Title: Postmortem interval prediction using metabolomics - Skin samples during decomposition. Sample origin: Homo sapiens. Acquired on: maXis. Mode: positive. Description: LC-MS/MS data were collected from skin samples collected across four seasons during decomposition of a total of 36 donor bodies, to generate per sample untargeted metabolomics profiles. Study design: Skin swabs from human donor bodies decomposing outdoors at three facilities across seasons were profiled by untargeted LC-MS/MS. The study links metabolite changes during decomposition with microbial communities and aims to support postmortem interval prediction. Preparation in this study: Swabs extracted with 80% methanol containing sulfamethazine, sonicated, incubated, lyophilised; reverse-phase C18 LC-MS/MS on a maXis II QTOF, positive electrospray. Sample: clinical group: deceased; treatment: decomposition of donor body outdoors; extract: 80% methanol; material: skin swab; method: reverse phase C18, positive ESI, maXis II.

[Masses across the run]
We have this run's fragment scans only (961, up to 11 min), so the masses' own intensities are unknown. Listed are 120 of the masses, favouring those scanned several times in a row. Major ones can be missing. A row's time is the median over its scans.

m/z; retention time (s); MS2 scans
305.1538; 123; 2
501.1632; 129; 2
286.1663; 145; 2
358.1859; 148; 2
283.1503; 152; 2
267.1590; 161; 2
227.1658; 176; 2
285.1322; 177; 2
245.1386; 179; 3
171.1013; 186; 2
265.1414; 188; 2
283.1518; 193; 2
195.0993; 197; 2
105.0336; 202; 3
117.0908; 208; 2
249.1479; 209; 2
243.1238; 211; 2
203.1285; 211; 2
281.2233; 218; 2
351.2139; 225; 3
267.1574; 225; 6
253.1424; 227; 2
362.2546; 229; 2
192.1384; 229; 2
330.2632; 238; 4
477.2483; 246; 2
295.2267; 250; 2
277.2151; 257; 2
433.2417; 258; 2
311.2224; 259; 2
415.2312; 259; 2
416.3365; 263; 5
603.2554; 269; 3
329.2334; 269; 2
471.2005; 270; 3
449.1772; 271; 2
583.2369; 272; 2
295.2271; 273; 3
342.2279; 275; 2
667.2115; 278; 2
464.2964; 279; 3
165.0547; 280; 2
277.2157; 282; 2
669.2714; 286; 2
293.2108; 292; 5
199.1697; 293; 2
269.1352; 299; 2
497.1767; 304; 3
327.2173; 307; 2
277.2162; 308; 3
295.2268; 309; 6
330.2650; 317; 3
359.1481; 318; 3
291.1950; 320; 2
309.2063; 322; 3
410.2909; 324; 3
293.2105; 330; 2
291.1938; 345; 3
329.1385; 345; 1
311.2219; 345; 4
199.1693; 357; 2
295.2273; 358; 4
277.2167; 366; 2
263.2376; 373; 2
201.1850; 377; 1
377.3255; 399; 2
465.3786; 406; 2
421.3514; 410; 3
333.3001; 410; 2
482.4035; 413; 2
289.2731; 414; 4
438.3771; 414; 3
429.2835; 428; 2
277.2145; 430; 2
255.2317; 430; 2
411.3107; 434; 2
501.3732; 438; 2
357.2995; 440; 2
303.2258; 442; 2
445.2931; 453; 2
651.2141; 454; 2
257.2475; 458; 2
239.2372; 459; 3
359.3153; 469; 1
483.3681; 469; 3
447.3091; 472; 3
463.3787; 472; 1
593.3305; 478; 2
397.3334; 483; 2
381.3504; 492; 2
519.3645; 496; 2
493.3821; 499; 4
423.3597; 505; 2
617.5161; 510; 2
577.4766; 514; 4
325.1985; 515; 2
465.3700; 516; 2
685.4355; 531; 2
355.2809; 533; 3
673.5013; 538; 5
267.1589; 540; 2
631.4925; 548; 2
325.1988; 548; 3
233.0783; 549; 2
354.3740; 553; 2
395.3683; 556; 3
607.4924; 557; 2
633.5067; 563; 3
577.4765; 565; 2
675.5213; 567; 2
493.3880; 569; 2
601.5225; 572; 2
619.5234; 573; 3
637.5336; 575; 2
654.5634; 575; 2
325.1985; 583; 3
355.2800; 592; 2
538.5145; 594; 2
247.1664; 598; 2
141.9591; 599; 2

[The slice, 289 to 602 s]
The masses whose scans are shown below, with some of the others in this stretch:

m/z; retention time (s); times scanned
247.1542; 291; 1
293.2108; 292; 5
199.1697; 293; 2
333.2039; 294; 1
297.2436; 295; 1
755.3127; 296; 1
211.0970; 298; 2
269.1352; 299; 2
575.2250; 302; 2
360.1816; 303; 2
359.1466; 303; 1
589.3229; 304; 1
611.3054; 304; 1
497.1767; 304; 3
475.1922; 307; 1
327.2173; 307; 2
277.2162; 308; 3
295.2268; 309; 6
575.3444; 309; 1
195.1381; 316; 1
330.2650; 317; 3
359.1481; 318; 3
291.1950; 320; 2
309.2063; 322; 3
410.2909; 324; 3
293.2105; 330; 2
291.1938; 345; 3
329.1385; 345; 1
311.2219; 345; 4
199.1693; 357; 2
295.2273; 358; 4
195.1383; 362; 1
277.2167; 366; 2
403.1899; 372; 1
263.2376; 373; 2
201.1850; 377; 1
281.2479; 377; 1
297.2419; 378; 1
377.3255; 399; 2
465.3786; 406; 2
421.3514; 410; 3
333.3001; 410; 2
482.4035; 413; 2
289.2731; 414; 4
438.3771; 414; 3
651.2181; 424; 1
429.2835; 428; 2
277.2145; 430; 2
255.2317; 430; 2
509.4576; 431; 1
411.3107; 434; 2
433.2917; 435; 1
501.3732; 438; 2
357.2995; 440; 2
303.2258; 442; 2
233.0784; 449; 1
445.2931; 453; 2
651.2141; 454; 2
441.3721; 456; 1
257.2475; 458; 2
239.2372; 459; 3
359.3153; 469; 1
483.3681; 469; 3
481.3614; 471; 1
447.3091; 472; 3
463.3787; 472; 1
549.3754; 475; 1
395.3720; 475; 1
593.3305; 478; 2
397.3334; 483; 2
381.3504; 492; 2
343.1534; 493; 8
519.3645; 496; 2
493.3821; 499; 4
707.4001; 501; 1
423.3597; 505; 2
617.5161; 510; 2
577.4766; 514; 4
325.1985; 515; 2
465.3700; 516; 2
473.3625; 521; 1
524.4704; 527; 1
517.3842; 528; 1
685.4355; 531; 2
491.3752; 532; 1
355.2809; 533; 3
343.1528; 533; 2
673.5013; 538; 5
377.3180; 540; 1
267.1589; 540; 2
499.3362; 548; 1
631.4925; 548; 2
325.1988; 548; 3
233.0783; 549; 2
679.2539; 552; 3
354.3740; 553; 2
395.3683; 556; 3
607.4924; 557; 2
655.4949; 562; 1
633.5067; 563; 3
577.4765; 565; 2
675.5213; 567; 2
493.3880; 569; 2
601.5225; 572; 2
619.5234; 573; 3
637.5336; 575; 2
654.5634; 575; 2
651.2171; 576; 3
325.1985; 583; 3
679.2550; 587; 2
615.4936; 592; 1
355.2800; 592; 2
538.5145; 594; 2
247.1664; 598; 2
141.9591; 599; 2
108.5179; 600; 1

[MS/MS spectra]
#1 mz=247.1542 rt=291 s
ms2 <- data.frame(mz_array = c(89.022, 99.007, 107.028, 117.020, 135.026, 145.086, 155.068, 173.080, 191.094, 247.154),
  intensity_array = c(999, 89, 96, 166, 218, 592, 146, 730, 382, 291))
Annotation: [M+H]+ of C12H22O5, probably dibutyl (s)-malate, CCCCOC(=O)CC(O)C(=O)OCCCC.
Ranked candidates for C12H22O5 [M+H]+: dibutyl (s)-malate, CCCCOC(=O)CC(O)C(=O)OCCCC 0.73 | none of these 0.27
Fragment ions: 89.022: C3H5O3+ | 99.007: C4H3O3+ | 117.020: C4H5O4+ | 145.086: C7H13O3+ | 173.080: C8H13O4+ loss of C4H10O | 191.094: C8H15O5+ loss of C4H8 | 247.154: precursor

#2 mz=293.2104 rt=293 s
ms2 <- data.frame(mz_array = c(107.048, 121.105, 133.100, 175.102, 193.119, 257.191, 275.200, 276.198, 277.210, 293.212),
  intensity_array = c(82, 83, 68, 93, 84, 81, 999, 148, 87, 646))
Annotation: Likely formula C18H28O3 ([M+H]+, ion C18H29O3+).
Ranked candidates for C18H28O3 [M+H]+: FA 18:4+1O, CCC=CCC1C(=O)C=CC1CCCCCCCC(=O)O 0.13 | none of these 0.87
Fragment ions: 107.048: C7H7O+ | 133.100: C10H13+ | 257.191: C18H25O+ loss of 2 H2O | 275.200: C18H27O2+ loss of H2O | 293.212: precursor

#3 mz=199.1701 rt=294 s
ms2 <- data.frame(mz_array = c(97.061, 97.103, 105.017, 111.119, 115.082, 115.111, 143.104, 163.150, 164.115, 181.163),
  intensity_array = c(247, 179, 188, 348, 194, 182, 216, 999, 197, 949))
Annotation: [M+H]+ of C12H22O2; a weak lead is 5-Dodecanolide, CCCCCCCC1CCCC(=O)O1 or something close to it.

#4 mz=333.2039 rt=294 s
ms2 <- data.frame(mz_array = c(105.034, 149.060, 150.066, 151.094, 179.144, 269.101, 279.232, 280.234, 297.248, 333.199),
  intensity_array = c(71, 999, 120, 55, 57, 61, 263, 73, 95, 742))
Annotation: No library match. Ranked ion formulas (unconfirmed): C20H29O4+, score 0.30.

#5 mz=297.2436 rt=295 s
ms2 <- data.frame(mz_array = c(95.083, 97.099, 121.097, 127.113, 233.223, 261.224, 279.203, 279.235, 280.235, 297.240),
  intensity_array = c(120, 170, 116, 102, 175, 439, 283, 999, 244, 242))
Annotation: Tentative composition C18H33O3+.
Fragment ions: 127.113: C8H15O+ | 261.224: C18H29O+ loss of 2 H2O | 279.235: C18H31O2+ loss of H2O | 297.240: precursor

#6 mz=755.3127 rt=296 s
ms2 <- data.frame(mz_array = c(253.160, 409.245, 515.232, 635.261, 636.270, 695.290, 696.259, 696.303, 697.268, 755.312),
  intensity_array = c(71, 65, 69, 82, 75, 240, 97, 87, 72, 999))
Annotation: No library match. No confident formula. Mass differences fit C2H4O2 to 695.290.

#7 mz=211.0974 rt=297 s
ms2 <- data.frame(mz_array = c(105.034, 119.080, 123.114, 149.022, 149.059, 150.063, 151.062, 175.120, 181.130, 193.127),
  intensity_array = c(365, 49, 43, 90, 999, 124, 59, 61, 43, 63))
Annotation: [M+H]+ of C11H14O4, probably 2-(2-Hydroxyethoxy)ethyl benzoate, O=C(OCCOCCO)c1ccccc1. A better scan would help confirm this.
Ranked candidates for C11H14O4 [M+H]+: 2-(2-Hydroxyethoxy)ethyl benzoate, O=C(OCCOCCO)c1ccccc1 0.76 | none of these 0.24
Fragment ions: 105.034: C7H5O+ benzoyl | 149.022: C8H5O3+ | 149.059: C9H9O2+ loss of C2H6O2

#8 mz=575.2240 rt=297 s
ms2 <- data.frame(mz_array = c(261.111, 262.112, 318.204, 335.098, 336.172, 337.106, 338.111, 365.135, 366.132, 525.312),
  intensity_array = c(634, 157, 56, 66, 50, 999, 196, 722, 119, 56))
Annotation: Likely formula C31H36O9 ([M+Na]+, ion C31H36NaO9+). A better scan would help confirm this.

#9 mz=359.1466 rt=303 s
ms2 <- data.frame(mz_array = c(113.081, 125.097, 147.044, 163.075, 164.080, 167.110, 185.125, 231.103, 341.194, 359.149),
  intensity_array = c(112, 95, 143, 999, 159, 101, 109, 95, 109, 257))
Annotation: Tentative composition C20H23O6+.
Fragment ions: 125.097: C8H13O+ | 147.044: C9H7O2+ | 163.075: C10H11O2+ | 231.103: C14H15O3+ | 359.149: precursor

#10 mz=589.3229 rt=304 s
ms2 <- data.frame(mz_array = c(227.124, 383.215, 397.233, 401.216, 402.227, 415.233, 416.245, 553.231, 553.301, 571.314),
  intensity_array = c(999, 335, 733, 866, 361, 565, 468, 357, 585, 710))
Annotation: The ion is C29H49O12+. A better scan would help confirm this.

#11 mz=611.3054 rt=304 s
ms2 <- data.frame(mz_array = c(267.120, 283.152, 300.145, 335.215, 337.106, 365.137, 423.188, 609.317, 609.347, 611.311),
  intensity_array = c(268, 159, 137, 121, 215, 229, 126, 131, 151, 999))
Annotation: The ion is C29H48NaO12+. Another ion of the same compound would help confirm this.

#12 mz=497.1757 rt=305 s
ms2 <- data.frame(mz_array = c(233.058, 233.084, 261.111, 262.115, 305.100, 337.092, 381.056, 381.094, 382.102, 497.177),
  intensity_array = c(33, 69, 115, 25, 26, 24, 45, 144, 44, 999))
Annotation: Likely formula C25H30O9 ([M+Na]+, ion C25H30NaO9+). Likely class: Benzene and substituted derivatives. A better scan would help confirm this.
Fragment ions: 381.056: C18H14NaO8+ | 381.094: C19H18NaO7+ | 497.177: precursor

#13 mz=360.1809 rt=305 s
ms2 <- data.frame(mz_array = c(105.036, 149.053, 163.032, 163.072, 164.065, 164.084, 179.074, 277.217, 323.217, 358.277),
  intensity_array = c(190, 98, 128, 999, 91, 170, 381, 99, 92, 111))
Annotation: Tentative composition C20H26NO5+. Some main peaks are unassigned, so the spectrum may be mixed.

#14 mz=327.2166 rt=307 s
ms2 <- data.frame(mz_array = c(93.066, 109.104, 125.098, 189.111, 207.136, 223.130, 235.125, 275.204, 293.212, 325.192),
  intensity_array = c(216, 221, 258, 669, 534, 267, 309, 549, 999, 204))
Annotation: Tentative composition C18H31O5+. A better scan would help confirm this. Some main peaks are unassigned, so the spectrum may be mixed.

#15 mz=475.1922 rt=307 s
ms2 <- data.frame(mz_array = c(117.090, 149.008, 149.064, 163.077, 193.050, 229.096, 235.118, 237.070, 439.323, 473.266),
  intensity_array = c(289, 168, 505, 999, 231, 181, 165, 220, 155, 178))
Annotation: Comes out with scan 12, and together they fit one molecule, C25H30O9, as [M+Na]+ there and [M+H]+ here. So this ion is probably C25H31O9+.

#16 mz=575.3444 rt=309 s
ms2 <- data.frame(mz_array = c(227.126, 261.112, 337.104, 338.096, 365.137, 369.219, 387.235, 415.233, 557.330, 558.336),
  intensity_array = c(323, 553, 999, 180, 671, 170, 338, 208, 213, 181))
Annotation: Tentative composition C29H51O11+. A better scan would help confirm this.
Fragment ions: 227.126: C12H19O4+ | 261.112: C15H17O4+ | 387.235: C20H35O7+ | 415.233: C21H35O8+ | 557.330: C29H49O10+ loss of H2O

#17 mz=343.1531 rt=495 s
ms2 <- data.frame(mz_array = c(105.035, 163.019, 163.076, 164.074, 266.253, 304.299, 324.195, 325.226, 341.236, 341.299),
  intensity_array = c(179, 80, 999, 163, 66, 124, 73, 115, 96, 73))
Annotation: [M+H]+ of C20H22O5; best candidate, uncertain: Di(propylene glycol) dibenzoate, CC(COCC(C)OC(=O)c1ccccc1)OC(=O)c1ccccc1. A better scan would help confirm this.
Ranked candidates for C20H22O5 [M+H]+: Di(propylene glycol) dibenzoate, CC(COCC(C)OC(=O)c1ccccc1)OC(=O)c1ccccc1 0.60 | 2-(2-benzoyloxypropoxy)propyl benzoate, CC(COC(=O)c1ccccc1)OCC(C)OC(=O)c1ccccc1 0.04 | none of these 0.36
Fragment ions: 163.076: C10H11O2+

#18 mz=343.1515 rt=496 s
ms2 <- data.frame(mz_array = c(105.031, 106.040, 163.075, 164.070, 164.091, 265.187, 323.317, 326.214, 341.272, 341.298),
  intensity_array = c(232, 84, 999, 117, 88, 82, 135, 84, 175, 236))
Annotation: [M+H]+ of C20H22O5, probably Di(propylene glycol) dibenzoate, CC(COCC(C)OC(=O)c1ccccc1)OC(=O)c1ccccc1.
Ranked candidates for C20H22O5 [M+H]+: Di(propylene glycol) dibenzoate, CC(COCC(C)OC(=O)c1ccccc1)OC(=O)c1ccccc1 0.76 | none of these 0.24
Fragment ions: 163.075: C10H11O2+

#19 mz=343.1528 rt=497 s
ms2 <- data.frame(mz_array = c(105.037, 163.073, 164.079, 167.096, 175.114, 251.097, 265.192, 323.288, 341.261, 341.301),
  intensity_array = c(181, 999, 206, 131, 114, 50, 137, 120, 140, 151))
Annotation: The ion is C20H23O5+. A better scan would help confirm this. Some main peaks are unassigned, so the spectrum may be mixed.

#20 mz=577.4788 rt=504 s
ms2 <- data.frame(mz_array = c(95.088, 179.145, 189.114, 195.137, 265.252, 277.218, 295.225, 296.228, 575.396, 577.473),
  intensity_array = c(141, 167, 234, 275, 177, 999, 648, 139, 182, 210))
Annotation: Tentative composition C36H65O5+.
Fragment ions: 189.114: C9H17O4+ | 195.137: C12H19O2+ | 265.252: C18H33O+ | 277.218: C18H29O2+ | 295.225: C18H31O3+

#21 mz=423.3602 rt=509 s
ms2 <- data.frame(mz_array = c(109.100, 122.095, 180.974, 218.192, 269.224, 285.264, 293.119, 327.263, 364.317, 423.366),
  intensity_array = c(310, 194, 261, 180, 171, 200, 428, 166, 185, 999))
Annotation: Tentative composition C30H47O+. A better scan would help confirm this. Some main peaks are unassigned, so the spectrum may be mixed.

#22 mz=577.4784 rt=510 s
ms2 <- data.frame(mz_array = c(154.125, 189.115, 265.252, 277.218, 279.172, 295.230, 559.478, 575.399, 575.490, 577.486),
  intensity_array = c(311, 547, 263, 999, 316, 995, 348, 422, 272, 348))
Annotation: Tentative composition C36H65O5+.

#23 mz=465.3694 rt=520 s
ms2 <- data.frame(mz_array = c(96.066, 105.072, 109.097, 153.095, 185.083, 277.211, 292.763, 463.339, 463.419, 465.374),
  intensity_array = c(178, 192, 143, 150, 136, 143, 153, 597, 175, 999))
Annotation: The ion is C30H50NaO2+. Another ion of the same compound would help confirm this. Some main peaks are unassigned, so the spectrum may be mixed.

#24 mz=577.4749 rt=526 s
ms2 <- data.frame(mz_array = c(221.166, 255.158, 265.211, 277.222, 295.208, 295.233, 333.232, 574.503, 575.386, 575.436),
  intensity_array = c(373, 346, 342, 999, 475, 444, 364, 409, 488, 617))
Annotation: Tentative composition C36H65O5+. A better scan would help confirm this. Some main peaks are unassigned, so the spectrum may be mixed.

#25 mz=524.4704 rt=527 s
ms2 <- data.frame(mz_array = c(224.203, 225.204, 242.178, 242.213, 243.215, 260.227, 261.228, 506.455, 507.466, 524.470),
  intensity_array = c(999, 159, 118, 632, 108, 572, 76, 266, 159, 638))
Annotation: Tentatively the lipid Cer 32:2;O3 (C32H61NO4, [M+H]+).
Fragment ions: 224.203: C14H26NO+ | 242.213: C14H28NO2+ | 506.455: C32H60NO3+ loss of H2O | 524.470: precursor

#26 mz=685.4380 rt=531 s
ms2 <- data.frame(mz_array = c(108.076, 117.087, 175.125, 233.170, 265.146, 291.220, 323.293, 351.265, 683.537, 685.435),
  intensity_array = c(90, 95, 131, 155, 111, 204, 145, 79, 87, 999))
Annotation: Tentative composition C42H63NaO4P+. Another ion of the same compound would help confirm this.

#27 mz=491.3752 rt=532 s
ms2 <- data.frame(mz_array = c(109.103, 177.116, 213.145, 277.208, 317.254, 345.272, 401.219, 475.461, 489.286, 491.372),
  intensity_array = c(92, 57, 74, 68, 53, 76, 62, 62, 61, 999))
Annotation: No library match. No confident formula. Low-mass fragments fit 109.103 C8H13+.

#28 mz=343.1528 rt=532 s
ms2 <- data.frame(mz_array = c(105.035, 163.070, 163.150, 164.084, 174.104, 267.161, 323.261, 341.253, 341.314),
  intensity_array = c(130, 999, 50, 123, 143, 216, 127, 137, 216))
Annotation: [M+H]+ of C20H22O5, probably Di(propylene glycol) dibenzoate, CC(COCC(C)OC(=O)c1ccccc1)OC(=O)c1ccccc1. Some main peaks are unassigned, so the spectrum may be mixed.

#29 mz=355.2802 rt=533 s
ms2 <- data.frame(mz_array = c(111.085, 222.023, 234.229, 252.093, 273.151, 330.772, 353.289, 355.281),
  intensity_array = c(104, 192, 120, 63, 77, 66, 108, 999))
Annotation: Tentative composition C21H39O4+. A better scan would help confirm this.

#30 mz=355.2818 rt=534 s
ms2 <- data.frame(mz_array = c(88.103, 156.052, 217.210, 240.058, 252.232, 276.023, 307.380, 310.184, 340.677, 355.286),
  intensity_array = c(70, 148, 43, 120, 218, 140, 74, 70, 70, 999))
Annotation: Tentative composition C21H39O4+. A better scan would help confirm this.

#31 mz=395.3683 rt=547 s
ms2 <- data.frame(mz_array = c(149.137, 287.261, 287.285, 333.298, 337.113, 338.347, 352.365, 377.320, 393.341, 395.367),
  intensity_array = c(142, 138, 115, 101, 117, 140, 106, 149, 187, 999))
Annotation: Tentative composition C29H47+. A better scan would help confirm this. Some main peaks are unassigned, so the spectrum may be mixed.

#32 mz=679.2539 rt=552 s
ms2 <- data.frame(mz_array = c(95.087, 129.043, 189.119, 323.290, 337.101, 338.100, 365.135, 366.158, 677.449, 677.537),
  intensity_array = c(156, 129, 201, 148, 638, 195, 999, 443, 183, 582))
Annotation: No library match. No confident formula. Low-mass fragments fit 95.087 C7H11+.

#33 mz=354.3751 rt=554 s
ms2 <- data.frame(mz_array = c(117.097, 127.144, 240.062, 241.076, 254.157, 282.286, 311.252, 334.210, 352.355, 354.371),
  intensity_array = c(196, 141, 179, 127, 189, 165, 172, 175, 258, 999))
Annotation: Tentative composition C23H48NO+. A better scan would help confirm this. Some main peaks are unassigned, so the spectrum may be mixed.

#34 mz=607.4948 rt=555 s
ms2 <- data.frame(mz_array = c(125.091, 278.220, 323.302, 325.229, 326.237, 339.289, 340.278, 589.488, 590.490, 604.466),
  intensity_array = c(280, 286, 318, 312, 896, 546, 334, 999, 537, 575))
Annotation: Tentative composition C37H67O6+. A better scan would help confirm this. Some main peaks are unassigned, so the spectrum may be mixed.

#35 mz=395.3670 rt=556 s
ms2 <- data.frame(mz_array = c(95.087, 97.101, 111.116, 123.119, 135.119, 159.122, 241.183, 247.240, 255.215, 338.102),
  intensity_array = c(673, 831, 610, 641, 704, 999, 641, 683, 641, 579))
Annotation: Tentative composition C29H47+. A better scan would help confirm this. Some main peaks are unassigned, so the spectrum may be mixed.

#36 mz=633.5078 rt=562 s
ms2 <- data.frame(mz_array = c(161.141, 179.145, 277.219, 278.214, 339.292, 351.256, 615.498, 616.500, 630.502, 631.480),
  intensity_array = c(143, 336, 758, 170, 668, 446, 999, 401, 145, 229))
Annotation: Tentative composition C39H69O6+.
Fragment ions: 277.219: C18H29O2+ | 339.292: C21H39O3+ | 351.256: C21H35O4+ | 615.498: C39H67O5+ loss of H2O

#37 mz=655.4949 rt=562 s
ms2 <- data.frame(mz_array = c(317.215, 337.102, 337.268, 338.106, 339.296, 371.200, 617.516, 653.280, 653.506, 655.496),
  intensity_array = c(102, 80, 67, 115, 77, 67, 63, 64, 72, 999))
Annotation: Tentative composition C39H68NaO6+. Another ion of the same compound would help confirm this.

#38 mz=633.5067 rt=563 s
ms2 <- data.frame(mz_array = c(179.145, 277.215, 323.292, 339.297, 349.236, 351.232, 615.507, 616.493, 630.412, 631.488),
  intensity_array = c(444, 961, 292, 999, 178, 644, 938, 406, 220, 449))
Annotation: Tentative composition C34H69N2O8+. A better scan would help confirm this. Some main peaks are unassigned, so the spectrum may be mixed.

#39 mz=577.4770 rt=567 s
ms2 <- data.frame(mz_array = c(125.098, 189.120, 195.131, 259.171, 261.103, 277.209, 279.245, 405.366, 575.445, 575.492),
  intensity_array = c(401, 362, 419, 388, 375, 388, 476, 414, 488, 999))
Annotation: Tentative composition C36H65O5+. A better scan would help confirm this. Some main peaks are unassigned, so the spectrum may be mixed.

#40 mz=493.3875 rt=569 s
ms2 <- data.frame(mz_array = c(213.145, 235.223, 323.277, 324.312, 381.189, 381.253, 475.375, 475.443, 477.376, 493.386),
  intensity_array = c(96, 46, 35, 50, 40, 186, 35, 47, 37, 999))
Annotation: Tentative composition C28H54NaO5+. A better scan would help confirm this.

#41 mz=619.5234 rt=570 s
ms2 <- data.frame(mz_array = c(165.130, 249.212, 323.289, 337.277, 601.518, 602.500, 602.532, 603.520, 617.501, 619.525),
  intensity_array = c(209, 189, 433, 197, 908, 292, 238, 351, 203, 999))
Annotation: Tentative composition C39H71O5+. A better scan would help confirm this. Some main peaks are unassigned, so the spectrum may be mixed.

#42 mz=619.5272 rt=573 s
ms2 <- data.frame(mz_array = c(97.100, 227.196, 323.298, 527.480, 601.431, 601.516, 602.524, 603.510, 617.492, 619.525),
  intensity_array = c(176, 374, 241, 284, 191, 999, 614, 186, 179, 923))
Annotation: Tentative composition C39H71O5+.

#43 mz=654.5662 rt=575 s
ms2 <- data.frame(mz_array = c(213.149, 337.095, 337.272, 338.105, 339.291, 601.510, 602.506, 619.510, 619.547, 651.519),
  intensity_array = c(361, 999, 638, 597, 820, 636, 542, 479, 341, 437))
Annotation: Tentative composition C39H76NO6+.

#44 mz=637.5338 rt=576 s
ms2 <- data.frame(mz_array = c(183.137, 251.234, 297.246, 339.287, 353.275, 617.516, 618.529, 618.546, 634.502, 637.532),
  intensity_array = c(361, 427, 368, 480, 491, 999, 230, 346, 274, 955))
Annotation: Tentative composition C39H71O6+. The selected precursor is its M+2 isotope peak.

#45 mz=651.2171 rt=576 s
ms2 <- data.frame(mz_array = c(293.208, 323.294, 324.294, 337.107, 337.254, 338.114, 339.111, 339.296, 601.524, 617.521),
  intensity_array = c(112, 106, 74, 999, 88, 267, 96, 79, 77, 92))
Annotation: The ion is C36H36NaO10+. A better scan would help confirm this.
Fragment ions: 339.111: C16H19O8+

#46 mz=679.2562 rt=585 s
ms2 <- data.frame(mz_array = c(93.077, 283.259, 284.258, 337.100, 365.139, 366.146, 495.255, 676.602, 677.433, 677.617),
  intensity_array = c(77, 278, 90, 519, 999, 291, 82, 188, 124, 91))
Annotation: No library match. No confident formula.

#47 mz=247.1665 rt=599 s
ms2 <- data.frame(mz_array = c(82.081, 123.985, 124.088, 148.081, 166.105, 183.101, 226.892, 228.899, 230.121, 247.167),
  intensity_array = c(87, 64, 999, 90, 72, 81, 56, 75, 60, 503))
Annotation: The ion is C12H19N6+. A better scan would help confirm this.
Fragment ions: 124.088: C6H10N3+ | 247.167: precursor

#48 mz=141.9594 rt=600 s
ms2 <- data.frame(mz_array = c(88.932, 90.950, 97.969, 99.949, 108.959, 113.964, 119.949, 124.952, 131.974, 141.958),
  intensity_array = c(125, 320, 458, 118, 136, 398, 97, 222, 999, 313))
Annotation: Likely inorganic or metal-containing ion.

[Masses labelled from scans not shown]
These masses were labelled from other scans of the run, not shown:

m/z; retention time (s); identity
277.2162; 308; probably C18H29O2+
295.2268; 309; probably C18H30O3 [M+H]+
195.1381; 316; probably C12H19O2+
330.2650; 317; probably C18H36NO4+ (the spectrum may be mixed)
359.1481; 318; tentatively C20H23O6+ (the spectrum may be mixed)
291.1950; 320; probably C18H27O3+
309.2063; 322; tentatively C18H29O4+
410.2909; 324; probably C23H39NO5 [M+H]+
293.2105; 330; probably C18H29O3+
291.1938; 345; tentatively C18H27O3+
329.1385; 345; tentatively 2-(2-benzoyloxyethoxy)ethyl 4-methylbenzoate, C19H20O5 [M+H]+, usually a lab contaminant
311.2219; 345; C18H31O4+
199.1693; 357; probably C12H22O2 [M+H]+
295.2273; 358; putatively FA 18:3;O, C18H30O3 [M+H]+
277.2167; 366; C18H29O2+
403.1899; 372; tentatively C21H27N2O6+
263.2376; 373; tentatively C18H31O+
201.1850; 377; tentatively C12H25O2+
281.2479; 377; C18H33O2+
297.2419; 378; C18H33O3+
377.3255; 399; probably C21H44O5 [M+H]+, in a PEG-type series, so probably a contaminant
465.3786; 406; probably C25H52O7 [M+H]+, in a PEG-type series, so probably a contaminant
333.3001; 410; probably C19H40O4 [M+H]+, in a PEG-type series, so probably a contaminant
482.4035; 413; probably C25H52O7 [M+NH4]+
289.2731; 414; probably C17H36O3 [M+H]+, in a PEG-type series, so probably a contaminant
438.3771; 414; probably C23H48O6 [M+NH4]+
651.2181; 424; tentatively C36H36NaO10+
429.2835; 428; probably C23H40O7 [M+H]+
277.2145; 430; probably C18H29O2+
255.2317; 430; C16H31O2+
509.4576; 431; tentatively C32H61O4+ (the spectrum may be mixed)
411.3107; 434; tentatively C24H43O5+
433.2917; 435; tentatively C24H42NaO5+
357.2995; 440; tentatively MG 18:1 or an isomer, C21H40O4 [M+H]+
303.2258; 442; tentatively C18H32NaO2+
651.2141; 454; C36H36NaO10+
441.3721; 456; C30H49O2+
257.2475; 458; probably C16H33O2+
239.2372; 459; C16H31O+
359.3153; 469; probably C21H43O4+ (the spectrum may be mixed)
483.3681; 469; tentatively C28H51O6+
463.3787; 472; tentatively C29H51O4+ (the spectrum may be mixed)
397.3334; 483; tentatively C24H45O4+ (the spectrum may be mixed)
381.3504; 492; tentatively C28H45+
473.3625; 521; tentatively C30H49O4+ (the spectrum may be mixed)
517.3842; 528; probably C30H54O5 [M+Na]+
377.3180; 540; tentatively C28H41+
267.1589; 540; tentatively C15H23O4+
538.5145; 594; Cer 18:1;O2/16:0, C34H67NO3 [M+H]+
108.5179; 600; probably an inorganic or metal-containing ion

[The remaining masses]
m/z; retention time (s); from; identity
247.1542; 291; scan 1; likely dibutyl (s)-malate, C12H22O5 [M+H]+, usually a lab contaminant
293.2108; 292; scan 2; probably C18H28O3 [M+H]+
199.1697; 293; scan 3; tentatively 5-Dodecanolide or an isomer, C12H22O2 [M+H]+
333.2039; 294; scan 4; unknown
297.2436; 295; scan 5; tentatively C18H33O3+
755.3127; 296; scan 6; unknown
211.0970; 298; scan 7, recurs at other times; likely 2-(2-Hydroxyethoxy)ethyl benzoate, C11H14O4 [M+H]+, usually a lab contaminant (perhaps background, or a peak's tail)
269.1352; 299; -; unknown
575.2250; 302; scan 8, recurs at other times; probably C31H36O9 [M+Na]+ (perhaps background, or a peak's tail)
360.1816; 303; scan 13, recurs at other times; tentatively C20H26NO5+ (the spectrum may be mixed) (perhaps background, or a peak's tail)
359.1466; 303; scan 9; tentatively C20H23O6+
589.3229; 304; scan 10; probably C29H49O12+
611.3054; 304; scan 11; probably C29H48NaO12+
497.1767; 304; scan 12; probably C25H30O9 [M+Na]+
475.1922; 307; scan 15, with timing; probably [M+H]+ of the molecule that gives 497.1767 (C25H30O9)
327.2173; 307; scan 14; tentatively C18H31O5+ (the spectrum may be mixed)
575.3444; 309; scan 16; tentatively C29H51O11+
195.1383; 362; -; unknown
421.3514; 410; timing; probably [M+H]+ of the molecule that gives 438.3771 (C23H48O6)
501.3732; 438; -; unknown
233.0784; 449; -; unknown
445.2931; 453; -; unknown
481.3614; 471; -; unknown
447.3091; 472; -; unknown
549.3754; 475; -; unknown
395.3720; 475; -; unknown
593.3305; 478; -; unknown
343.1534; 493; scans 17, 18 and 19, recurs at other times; likely Di(propylene glycol) dibenzoate, C20H22O5 [M+H]+, usually a lab contaminant (perhaps background, or a peak's tail)
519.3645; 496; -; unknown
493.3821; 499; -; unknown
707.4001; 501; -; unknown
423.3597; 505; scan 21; tentatively C30H47O+ (the spectrum may be mixed)
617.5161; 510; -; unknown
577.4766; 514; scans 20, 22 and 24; tentatively C36H65O5+
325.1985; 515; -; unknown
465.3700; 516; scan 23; probably C30H50NaO2+ (the spectrum may be mixed)
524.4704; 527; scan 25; tentatively Cer 32:2;O3, C32H61NO4 [M+H]+
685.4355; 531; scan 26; tentatively C42H63NaO4P+
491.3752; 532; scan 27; unknown
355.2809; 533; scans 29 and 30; tentatively C21H39O4+
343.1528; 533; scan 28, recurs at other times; likely Di(propylene glycol) dibenzoate, C20H22O5 [M+H]+ (the spectrum may be mixed), usually a lab contaminant (perhaps background, or a peak's tail)
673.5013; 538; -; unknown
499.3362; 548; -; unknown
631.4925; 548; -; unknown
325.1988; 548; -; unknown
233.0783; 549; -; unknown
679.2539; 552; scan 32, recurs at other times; unknown (perhaps background, or a peak's tail)
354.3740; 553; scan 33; tentatively C23H48NO+ (the spectrum may be mixed)
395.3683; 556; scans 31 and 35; tentatively C29H47+ (the spectrum may be mixed)
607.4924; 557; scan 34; tentatively C37H67O6+ (the spectrum may be mixed)
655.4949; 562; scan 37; tentatively C39H68NaO6+
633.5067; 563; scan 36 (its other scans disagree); tentatively C39H69O6+
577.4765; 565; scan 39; tentatively C36H65O5+ (the spectrum may be mixed)
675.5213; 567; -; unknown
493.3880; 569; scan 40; tentatively C28H54NaO5+
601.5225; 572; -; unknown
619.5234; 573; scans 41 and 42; tentatively C39H71O5+ (the spectrum may be mixed)
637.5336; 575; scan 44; perhaps an isotope peak of C39H71O6+
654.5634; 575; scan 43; tentatively C39H76NO6+
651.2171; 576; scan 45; probably C36H36NaO10+
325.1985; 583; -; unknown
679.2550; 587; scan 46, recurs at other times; unknown (perhaps background, or a peak's tail)
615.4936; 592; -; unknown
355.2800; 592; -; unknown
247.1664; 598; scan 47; probably C12H19N6+
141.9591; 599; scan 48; probably an inorganic or metal-containing ion

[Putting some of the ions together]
- At 304 s, 2 masses probably come from one molecule, C25H30O9: 497.1767 [M+Na]+ and 475.1922 [M+H]+.
- At 414 s, 2 masses probably come from one molecule, C23H48O6: 438.3771 [M+NH4]+ and 421.3514 [M+H]+.